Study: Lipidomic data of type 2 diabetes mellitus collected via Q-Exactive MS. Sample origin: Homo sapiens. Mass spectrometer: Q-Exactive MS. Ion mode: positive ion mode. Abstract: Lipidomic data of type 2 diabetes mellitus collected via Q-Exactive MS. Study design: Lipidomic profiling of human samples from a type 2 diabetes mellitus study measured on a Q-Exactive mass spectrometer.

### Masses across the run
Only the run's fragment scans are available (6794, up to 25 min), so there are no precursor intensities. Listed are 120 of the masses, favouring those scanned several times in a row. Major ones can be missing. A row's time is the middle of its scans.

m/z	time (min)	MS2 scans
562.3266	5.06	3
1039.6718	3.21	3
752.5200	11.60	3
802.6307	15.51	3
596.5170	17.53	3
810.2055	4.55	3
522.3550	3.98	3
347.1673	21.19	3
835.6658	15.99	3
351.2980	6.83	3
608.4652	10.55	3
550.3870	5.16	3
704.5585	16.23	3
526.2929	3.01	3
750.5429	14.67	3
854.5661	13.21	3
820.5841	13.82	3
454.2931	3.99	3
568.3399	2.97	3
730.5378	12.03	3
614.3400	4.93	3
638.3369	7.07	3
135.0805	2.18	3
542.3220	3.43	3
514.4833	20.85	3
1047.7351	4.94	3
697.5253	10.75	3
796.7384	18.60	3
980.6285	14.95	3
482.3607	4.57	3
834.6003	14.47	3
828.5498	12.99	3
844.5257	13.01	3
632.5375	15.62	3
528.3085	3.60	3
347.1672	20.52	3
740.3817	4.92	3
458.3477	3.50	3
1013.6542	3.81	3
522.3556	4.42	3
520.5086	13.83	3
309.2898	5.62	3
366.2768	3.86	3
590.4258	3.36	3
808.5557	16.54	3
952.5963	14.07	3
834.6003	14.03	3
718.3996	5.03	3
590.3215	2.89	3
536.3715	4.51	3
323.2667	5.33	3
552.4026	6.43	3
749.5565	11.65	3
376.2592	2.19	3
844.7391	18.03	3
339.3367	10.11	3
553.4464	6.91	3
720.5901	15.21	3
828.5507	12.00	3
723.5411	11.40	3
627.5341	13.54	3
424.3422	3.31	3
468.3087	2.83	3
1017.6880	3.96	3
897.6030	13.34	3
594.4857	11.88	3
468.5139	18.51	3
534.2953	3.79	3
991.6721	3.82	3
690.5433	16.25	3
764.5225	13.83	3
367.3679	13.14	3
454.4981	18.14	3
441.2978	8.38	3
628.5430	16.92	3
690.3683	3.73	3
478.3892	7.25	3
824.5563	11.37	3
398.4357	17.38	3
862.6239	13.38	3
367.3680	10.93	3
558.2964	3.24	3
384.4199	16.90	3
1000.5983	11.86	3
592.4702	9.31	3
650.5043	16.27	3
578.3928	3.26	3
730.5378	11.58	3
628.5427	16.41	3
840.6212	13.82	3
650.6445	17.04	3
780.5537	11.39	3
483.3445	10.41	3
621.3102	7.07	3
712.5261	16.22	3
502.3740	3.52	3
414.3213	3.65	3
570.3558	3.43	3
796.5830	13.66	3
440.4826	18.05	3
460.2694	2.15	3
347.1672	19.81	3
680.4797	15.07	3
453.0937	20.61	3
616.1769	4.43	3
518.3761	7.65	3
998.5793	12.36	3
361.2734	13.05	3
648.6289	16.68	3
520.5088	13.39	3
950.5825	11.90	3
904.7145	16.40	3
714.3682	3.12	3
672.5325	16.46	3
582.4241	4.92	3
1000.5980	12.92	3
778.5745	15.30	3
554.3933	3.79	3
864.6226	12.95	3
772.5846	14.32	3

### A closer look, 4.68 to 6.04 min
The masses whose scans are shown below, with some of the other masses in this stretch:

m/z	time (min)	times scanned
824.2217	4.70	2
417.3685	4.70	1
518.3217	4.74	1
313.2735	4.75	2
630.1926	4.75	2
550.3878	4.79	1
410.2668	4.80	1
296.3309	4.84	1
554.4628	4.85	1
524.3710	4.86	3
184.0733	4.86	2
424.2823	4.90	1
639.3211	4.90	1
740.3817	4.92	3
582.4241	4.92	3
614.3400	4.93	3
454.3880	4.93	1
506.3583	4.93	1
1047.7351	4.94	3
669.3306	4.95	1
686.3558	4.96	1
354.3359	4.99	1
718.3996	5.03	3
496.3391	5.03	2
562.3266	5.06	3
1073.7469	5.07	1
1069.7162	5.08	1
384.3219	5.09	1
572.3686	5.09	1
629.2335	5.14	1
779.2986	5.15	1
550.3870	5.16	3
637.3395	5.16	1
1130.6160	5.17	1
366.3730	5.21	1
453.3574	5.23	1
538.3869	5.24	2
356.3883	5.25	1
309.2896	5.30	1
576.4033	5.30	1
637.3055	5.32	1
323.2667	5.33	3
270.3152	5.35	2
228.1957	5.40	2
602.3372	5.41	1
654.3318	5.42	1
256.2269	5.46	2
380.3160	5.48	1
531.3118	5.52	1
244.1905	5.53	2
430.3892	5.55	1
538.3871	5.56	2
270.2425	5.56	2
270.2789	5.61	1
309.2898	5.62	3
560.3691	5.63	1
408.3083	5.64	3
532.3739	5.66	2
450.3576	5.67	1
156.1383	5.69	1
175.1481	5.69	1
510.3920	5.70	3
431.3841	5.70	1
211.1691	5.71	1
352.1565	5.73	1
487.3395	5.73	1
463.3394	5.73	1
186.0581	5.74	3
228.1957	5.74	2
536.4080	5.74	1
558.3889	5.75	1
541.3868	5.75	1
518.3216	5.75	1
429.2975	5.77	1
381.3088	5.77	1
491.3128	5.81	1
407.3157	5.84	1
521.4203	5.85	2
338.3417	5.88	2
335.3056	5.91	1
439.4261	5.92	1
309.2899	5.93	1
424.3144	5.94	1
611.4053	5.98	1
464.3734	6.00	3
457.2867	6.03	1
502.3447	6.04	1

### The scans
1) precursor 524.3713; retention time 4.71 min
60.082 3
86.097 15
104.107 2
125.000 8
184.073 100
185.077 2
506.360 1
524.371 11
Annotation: Ion formula C26H55NO7P+; adduct and structure open. (p = 1.00).
Assigned peaks:
  86.097 C5H12N+
  125.000 C2H6O4P+
  184.073 C5H15NO4P+
  524.371 C26H55NO7P+ (precursor)

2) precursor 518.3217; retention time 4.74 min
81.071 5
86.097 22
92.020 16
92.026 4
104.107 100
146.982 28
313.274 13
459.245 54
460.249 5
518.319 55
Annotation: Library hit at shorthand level: LPC 16:0 | C24H50NO7P | [M+Na]+. Branching and the place of the chain on the backbone are not determined.
Assigned peaks:
  81.071 C6H9+
  86.097 C5H12N+
  104.107 C5H14NO+
  146.982 C2H5NaO4P+
  313.274 C19H37O3+
  518.319 C24H50NNaO7P+ (precursor)

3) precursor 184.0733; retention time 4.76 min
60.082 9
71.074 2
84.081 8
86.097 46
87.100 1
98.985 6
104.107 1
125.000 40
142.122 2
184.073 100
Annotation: Ion formula C5H15NO4P+; adduct and structure open. Possibly formed in the source. (p = 1.00).
Assigned peaks:
  60.082 C3H10N+
  84.081 C5H10N+
  86.097 C5H12N+ (loss of H3PO4)
  98.985 H4O4P+ (loss of C5H11N)
  125.000 C2H6O4P+ (loss of C3H9N)
  184.073 C5H15NO4P+ (precursor)

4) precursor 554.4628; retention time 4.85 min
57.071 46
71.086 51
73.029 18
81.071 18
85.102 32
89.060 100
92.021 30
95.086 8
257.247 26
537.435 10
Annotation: [M+NH4]+ of C29H60O8; a weak lead is CCCCCCCCCCCCCCCOCCOCCOCCOCCOCCOCCOCCO or something close to it. (p = 0.51).
Assigned peaks:
  57.071 C4H9+
  71.086 C5H11+
  73.029 C3H5O2+
  81.071 C6H9+
  85.102 C6H13+
  95.086 C7H11+
Chance of each structure for C29H60O8 [M+NH4]+:
  CCCCCCCCCCCCCCCOCCOCCOCCOCCOCCOCCOCCO, p=0.38
  something else, p=0.62

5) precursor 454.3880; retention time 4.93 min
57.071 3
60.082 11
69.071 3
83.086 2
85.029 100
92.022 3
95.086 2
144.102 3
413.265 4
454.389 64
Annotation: Level 3: CAR 20:1 | C27H51NO4 | [M+H]+.
Assigned peaks:
  60.082 C3H10N+
  85.029 C4H5O2+
  454.389 C27H52NO4+ (precursor)

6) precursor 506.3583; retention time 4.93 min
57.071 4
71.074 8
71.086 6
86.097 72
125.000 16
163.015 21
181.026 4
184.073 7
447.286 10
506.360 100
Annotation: Ion formula C26H53NO6P+; adduct and structure open. (p = 1.00).
Assigned peaks:
  57.071 C4H9+
  71.086 C5H11+
  86.097 C5H12N+
  125.000 C2H6O4P+
  163.015 C5H8O4P+
  181.026 C5H10O5P+
  506.360 C26H53NO6P+ (precursor)

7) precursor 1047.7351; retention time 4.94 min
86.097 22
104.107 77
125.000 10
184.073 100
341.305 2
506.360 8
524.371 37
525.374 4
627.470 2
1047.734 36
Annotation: Ion formula C52H109N2O14P2+; adduct and structure open. (p = 0.99). Class: Glycerophospholipids.
Assigned peaks:
  86.097 C5H12N+
  104.107 C5H14NO+
  125.000 C2H6O4P+
  184.073 C5H15NO4P+
  1047.734 C52H109N2O14P2+ (precursor)

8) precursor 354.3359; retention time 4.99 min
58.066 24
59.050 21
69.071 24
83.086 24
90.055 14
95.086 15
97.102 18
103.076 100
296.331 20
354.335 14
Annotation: Ion formula C22H44NO2+; adduct and structure open. (p = 0.99).
Assigned peaks:
  59.050 C3H7O+
  69.071 C5H9+
  83.086 C6H11+
  95.086 C7H11+
  97.102 C7H13+
  103.076 C5H11O2+
  354.335 C22H44NO2+ (precursor)

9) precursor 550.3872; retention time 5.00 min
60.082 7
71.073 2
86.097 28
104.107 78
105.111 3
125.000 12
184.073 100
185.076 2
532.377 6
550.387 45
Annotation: [M+H]+ of LPC 20:1, C28H56NO7P (rule-based lipid annotation). The chain is known only by its carbons and double bonds.
Assigned peaks:
  60.082 C3H10N+
  86.097 C5H12N+
  104.107 C5H14NO+
  125.000 C2H6O4P+
  184.073 C5H15NO4P+
  532.377 C28H55NO6P+ (loss of H2O)
  550.387 C28H57NO7P+ (precursor)

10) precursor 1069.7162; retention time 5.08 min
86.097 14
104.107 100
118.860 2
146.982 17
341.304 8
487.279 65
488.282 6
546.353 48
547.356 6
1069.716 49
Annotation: Ion formula C52H108N2NaO14P2+; adduct and structure open. (p = 0.99).
Assigned peaks:
  86.097 C5H12N+
  104.107 C5H14NO+
  1069.716 C52H108N2NaO14P2+ (precursor)

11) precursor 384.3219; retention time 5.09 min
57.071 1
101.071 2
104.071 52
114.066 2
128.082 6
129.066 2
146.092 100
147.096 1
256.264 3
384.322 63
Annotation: C21H42N3O3+; most likely C21H41N3O3 as [M+H]+. No structure assigned. (p = 0.91).
Assigned peaks:
  104.071 C4H10NO2+
  128.082 C5H10N3O+
  146.092 C5H12N3O2+
  384.322 C21H42N3O3+ (precursor)
Chance of each structure for C21H41N3O3 [M+H]+:
  CCCCCCCCCCCCCCCC(=O)NC(=N)N(C)CC(=O)OC (in silico), p=0.15
  something else, p=0.85

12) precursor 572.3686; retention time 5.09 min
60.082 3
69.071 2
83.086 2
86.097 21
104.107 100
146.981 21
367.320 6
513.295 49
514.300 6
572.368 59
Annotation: Comes out with scan 9, and together they fit one molecule, C28H56NO7P, as [M+H]+ there and [M+Na]+ here. So this ion is probably C28H56NNaO7P+.
Assigned peaks:
  86.097 C5H12N+
  104.107 C5H14NO+
  146.981 C2H5NaO4P+
  367.320 C21H44NaO3+
  572.368 C28H56NNaO7P+ (precursor)

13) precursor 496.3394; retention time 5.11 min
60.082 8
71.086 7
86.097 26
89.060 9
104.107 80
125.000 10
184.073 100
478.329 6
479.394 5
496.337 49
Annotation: lysophosphatidylcholine; LPC 16:0; C24H50NO7P; [M+H]+. The spectrum gives chain length, not branching or attachment site.
Assigned peaks:
  60.082 C3H10N+
  71.086 C5H11+
  86.097 C5H12N+
  104.107 C5H14NO+
  125.000 C2H6O4P+
  184.073 C5H15NO4P+
  496.337 C24H51NO7P+ (precursor)

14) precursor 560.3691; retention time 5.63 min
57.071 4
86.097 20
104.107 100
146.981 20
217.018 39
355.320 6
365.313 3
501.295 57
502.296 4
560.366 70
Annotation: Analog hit: LPC 20:0 | [M+Na]+ | delta -14.0157 | -CH2. Formula C27H56NO7P, [M+Na]+. Likely change: one CH2 fewer (demethylated form or lower homolog). The scaffold is a hypothesis.
Assigned peaks:
  57.071 C4H9+
  86.097 C5H12N+
  104.107 C5H14NO+
  146.981 C2H5NaO4P+
  501.295 C24H47NaO7P+ (loss of C3H9N)
  560.366 C27H56NNaO7P+ (precursor)

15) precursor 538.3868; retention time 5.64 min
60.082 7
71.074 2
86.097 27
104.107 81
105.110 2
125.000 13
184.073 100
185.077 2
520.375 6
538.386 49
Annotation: Comes out with scan 14, and together they fit one molecule, C27H56NO7P, as [M+Na]+ there and [M+H]+ here. lysophosphatidylcholine; LPC 19:0; C27H56NO7P; [M+H]+.
Assigned peaks:
  60.082 C3H10N+
  86.097 C5H12N+
  104.107 C5H14NO+
  125.000 C2H6O4P+
  184.073 C5H15NO4P+
  538.386 C27H57NO7P+ (precursor)

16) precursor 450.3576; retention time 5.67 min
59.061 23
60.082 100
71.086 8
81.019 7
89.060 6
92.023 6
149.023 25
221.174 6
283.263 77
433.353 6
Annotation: Best ion formula, uncertain: C27H48NO4+. (p = 0.74).
Assigned peaks:
  71.086 C5H11+
  149.023 C8H5O3+

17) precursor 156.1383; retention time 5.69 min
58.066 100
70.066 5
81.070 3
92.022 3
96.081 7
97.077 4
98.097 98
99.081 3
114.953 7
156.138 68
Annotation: Tentatively Triacetonamine, CC1(C)CC(=O)CC(C)(C)N1 (C9H17NO, [M+H]+). (p = 0.66).
Assigned peaks:
  58.066 C3H8N+ (loss of C6H10O)
  70.066 C4H8N+ (loss of C5H10O)
  96.081 C6H10N+ (loss of C3H8O)
  98.097 C6H12N+ (loss of C3H6O)
  156.138 C9H18NO+ (precursor)
Chance of each structure for C9H17NO [M+H]+:
  Triacetonamine, CC1(C)CC(=O)CC(C)(C)N1, p=0.66
  something else, p=0.34

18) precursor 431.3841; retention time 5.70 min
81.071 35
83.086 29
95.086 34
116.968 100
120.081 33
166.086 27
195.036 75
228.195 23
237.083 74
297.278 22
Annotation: Low-mass fragments fit 120.081 C8H10N+, 95.086 C7H11+, 83.086 C6H11+, 81.071 C6H9+.

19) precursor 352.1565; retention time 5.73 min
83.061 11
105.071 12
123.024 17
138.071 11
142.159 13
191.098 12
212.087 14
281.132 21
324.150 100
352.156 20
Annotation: Low-mass fragments fit 142.159 C9H20N+, 105.071 C8H9+, 83.061 C4H7N2+.

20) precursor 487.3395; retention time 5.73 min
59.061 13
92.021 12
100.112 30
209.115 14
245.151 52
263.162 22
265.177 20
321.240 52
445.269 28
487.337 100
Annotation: Low-mass fragments fit 100.112 C6H14N+.

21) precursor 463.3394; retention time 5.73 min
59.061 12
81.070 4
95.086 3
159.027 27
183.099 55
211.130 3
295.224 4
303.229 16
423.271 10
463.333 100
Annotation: Low-mass fragments fit 81.070 C6H9+, 59.061 C2H7N2+.

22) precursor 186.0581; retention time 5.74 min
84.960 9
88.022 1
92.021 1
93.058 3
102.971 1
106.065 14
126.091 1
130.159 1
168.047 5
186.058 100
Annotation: Best ion formula, uncertain: C8H12NO2S+. The call may need more than this one scan. (p = 0.84).
Assigned peaks:
  88.022 C3H6NS+ (loss of C5H6O2)
  93.058 C6H7N+•
  106.065 C7H8N+ (loss of CH4O2S)
  186.058 C8H12NO2S+ (precursor)

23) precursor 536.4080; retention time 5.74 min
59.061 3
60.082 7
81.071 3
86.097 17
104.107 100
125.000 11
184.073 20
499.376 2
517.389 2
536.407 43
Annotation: Likely the lipid LPC O-20:1 (C28H58NO6P, [M+H]+). (p = 0.85).
Assigned peaks:
  60.082 C3H10N+
  86.097 C5H12N+
  104.107 C5H14NO+
  125.000 C2H6O4P+
  184.073 C5H15NO4P+
  536.407 C28H59NO6P+ (precursor)

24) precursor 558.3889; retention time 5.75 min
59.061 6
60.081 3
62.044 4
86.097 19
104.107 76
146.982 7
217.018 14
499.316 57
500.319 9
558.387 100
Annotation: Elutes with scan 23, and the two masses fit one molecule, C28H58NO6P, as [M+H]+ there and [M+Na]+ here. Going by this scan only: Neutral losses: C3H9N to 499.316. Low-mass fragments fit 104.107 C5H14NO+, 86.097 C5H12N+.

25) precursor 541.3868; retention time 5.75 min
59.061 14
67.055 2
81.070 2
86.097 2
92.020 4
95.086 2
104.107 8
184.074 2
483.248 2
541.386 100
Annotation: Low-mass fragments fit 104.107 C5H14NO+, 95.086 C7H11+, 86.097 C5H12N+, 81.070 C6H9+, 67.055 C5H7+.

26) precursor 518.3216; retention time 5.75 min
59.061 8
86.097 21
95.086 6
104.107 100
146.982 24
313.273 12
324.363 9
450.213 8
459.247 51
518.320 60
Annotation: Tentatively the lipid LPC 16:0 (C24H50NO7P, [M+Na]+). (p = 0.70).
Assigned peaks:
  86.097 C5H12N+
  95.086 C7H11+
  104.107 C5H14NO+
  146.982 C2H5NaO4P+
  324.363 C22H46N+
  518.320 C24H50NNaO7P+ (precursor)

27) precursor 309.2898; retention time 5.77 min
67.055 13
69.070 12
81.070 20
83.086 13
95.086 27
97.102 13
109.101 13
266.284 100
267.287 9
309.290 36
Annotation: Ion formula C19H37N2O+; adduct and structure open. (p = 0.95). Class: Carboximidic acids and derivatives.
Assigned peaks:
  67.055 C5H7+
  69.070 C5H9+
  81.070 C6H9+
  83.086 C6H11+
  95.086 C7H11+
  97.102 C7H13+
  109.101 C8H13+
  309.290 C19H37N2O+ (precursor)

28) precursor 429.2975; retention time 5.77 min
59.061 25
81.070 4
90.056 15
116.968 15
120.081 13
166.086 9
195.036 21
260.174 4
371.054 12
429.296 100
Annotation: Low-mass fragments fit 120.081 C8H10N+, 90.056 C3H8NO2+, 81.070 C6H9+.

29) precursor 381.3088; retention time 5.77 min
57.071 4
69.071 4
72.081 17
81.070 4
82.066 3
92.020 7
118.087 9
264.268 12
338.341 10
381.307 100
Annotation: Low-mass fragments fit 118.087 C5H12NO2+, 82.066 C5H8N+, 81.070 C6H9+, 72.081 C4H10N+, 69.071 C5H9+.

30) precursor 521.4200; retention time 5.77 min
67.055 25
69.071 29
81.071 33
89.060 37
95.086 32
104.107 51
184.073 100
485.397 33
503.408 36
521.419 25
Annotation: Low-mass fragments fit 104.107 C5H14NO+, 95.086 C7H11+, 89.060 C4H9O2+, 81.071 C6H9+.

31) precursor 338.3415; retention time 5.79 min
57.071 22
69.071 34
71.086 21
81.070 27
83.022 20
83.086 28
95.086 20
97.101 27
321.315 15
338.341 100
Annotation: Tentatively the lipid FA 22:1 amide (C22H43NO, [M+H]+). (p = 0.55).
Assigned peaks:
  57.071 C4H9+
  69.071 C5H9+
  71.086 C5H11+
  81.070 C6H9+
  83.086 C6H11+
  95.086 C7H11+
  97.101 C7H13+
  338.341 C22H44NO+ (precursor)

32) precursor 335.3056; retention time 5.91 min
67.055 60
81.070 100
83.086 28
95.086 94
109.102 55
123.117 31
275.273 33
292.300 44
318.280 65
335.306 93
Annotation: C21H39N2O+; most likely C21H38N2O as [M+H]+. No structure assigned. (p = 0.85).
Assigned peaks:
  67.055 C5H7+
  81.070 C6H9+
  83.086 C6H11+
  95.086 C7H11+
  109.102 C8H13+
  123.117 C9H15+
  275.273 C20H35+ (loss of CH4N2O)
  292.300 C20H38N+ (loss of HNCO)
  318.280 C21H36NO+ (loss of NH3)
  335.306 C21H39N2O+ (precursor)
Chance of each structure for C21H38N2O [M+H]+:
  CCCCCC=CCC=CCC=CCCCCCCCNC(N)=O (in silico), p=0.14
  something else, p=0.86

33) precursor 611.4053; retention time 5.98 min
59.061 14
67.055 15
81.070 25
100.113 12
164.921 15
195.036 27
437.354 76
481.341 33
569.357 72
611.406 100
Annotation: Low-mass fragments fit 100.113 C6H14N+, 81.070 C6H9+, 67.055 C5H7+.

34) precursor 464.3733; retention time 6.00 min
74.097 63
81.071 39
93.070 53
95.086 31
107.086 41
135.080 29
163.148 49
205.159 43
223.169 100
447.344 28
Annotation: Best ion formula, uncertain: C28H50NO4+. (p = 0.50).
Assigned peaks:
  74.097 C4H12N+
  81.071 C6H9+
  93.070 C7H9+
  95.086 C7H11+
  107.086 C8H11+
  135.080 C9H11O+
  163.148 C12H19+
  205.159 C14H21O+
  223.169 C14H23O2+

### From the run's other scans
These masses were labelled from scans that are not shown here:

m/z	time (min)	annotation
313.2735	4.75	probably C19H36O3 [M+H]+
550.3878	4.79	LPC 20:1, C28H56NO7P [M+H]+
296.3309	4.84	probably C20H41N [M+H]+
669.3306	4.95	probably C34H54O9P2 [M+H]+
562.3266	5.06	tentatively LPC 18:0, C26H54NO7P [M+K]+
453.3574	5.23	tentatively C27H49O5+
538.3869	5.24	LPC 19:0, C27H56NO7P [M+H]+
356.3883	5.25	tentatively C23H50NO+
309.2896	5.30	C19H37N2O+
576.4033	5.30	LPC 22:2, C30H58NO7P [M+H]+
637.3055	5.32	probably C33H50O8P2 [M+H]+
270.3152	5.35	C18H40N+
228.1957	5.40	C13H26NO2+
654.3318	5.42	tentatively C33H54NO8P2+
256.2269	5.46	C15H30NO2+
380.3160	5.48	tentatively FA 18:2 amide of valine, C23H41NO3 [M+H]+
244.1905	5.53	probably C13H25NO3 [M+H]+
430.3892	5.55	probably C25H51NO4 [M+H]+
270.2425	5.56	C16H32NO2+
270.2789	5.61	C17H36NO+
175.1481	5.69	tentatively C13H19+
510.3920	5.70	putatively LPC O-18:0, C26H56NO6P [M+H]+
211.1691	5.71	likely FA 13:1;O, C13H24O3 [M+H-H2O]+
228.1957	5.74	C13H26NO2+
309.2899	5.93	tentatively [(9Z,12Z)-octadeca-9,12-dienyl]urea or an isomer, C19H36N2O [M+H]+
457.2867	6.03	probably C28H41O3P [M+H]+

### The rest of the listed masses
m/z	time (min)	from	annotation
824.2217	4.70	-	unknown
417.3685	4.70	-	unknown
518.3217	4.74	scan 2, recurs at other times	putatively LPC 16:0, C24H50NO7P [M+Na]+ (perhaps background, or a peak's tail)
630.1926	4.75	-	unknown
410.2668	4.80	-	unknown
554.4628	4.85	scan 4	tentatively CCCCCCCCCCCCCCCOCCOCCOCCOCCOCCOCCOCCO or an isomer, C29H60O8 [M+NH4]+, usually a lab contaminant
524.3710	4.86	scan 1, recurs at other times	C26H55NO7P+ (perhaps background, or a peak's tail)
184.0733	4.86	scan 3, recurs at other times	C5H15NO4P+ (perhaps background, or a peak's tail)
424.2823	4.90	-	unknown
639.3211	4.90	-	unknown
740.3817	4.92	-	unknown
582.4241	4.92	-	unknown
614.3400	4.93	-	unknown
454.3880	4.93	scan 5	CAR 20:1, C27H51NO4 [M+H]+
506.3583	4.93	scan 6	C26H53NO6P+
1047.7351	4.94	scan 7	C52H109N2O14P2+
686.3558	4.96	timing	probably [M+NH4]+ of the molecule that gives 669.3306 (C34H54O9P2)
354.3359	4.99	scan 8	C22H44NO2+
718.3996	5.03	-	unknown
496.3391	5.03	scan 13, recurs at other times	LPC 16:0, C24H50NO7P [M+H]+ (perhaps background, or a peak's tail)
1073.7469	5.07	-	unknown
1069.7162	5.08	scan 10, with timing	probably [2M+Na]+ of the molecule that gives 562.3266 (tentatively LPC 18:0)
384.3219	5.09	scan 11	probably C21H41N3O3 [M+H]+
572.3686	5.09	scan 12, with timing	probably [M+Na]+ of the molecule that gives 550.3870 (LPC 20:1)
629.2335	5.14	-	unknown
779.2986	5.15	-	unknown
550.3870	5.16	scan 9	LPC 20:1, C28H56NO7P [M+H]+
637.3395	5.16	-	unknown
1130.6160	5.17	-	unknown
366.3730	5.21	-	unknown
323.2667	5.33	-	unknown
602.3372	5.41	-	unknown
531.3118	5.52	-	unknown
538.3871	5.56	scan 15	LPC 19:0, C27H56NO7P [M+H]+
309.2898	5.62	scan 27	C19H37N2O+
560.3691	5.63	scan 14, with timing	probably [M+Na]+ of the molecule that gives 538.3871 (LPC 19:0)
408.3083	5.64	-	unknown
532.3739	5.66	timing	probably [M+Na]+ of the molecule that gives 510.3920 (putatively LPC O-18:0)
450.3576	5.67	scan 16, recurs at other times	tentatively C27H48NO4+ (perhaps background, or a peak's tail)
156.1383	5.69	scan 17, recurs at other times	tentatively Triacetonamine, C9H17NO [M+H]+, usually a lab contaminant (perhaps background, or a peak's tail)
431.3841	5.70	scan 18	unknown
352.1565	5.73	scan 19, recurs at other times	unknown (perhaps background, or a peak's tail)
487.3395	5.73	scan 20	unknown
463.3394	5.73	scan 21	unknown
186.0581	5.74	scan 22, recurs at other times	tentatively C8H12NO2S+ (perhaps background, or a peak's tail)
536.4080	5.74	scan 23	likely LPC O-20:1, C28H58NO6P [M+H]+
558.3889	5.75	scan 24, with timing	probably [M+Na]+ of the molecule that gives 536.4080 (likely LPC O-20:1)
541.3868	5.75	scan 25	unknown
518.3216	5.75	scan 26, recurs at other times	tentatively LPC 16:0, C24H50NO7P [M+Na]+ (perhaps background, or a peak's tail)
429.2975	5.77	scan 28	unknown
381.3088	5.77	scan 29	unknown
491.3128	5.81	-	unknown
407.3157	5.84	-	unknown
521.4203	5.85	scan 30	unknown
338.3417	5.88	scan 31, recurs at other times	tentatively FA 22:1 amide, C22H43NO [M+H]+, usually a lab contaminant (perhaps background, or a peak's tail)
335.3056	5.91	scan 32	probably C21H38N2O [M+H]+
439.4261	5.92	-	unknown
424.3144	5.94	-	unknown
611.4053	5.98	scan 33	unknown
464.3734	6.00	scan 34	tentatively C28H50NO4+
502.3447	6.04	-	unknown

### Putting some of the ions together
- At 4.95 min, 2 masses probably come from one molecule, C34H54O9P2: 669.3306 [M+H]+ and 686.3558 [M+NH4]+.
- At 5.06 min, 2 masses probably come from one molecule, tentatively LPC 18:0 (C26H54NO7P): 562.3266 [M+K]+ and 1069.7162 [2M+Na]+.
- At 5.16 min, 2 masses probably come from one molecule, LPC 20:1 (C28H56NO7P): 550.3870 [M+H]+ and 572.3686 [M+Na]+.
- At 5.56 min, 2 masses probably come from one molecule, LPC 19:0 (C27H56NO7P): 538.3871 [M+H]+ and 560.3691 [M+Na]+.
- At 5.70 min, 2 masses probably come from one molecule, putatively LPC O-18:0 (C26H56NO6P): 510.3920 [M+H]+ and 532.3739 [M+Na]+.
- At 5.74 min, 2 masses probably come from one molecule, likely LPC O-20:1 (C28H58NO6P): 536.4080 [M+H]+ and 558.3889 [M+Na]+.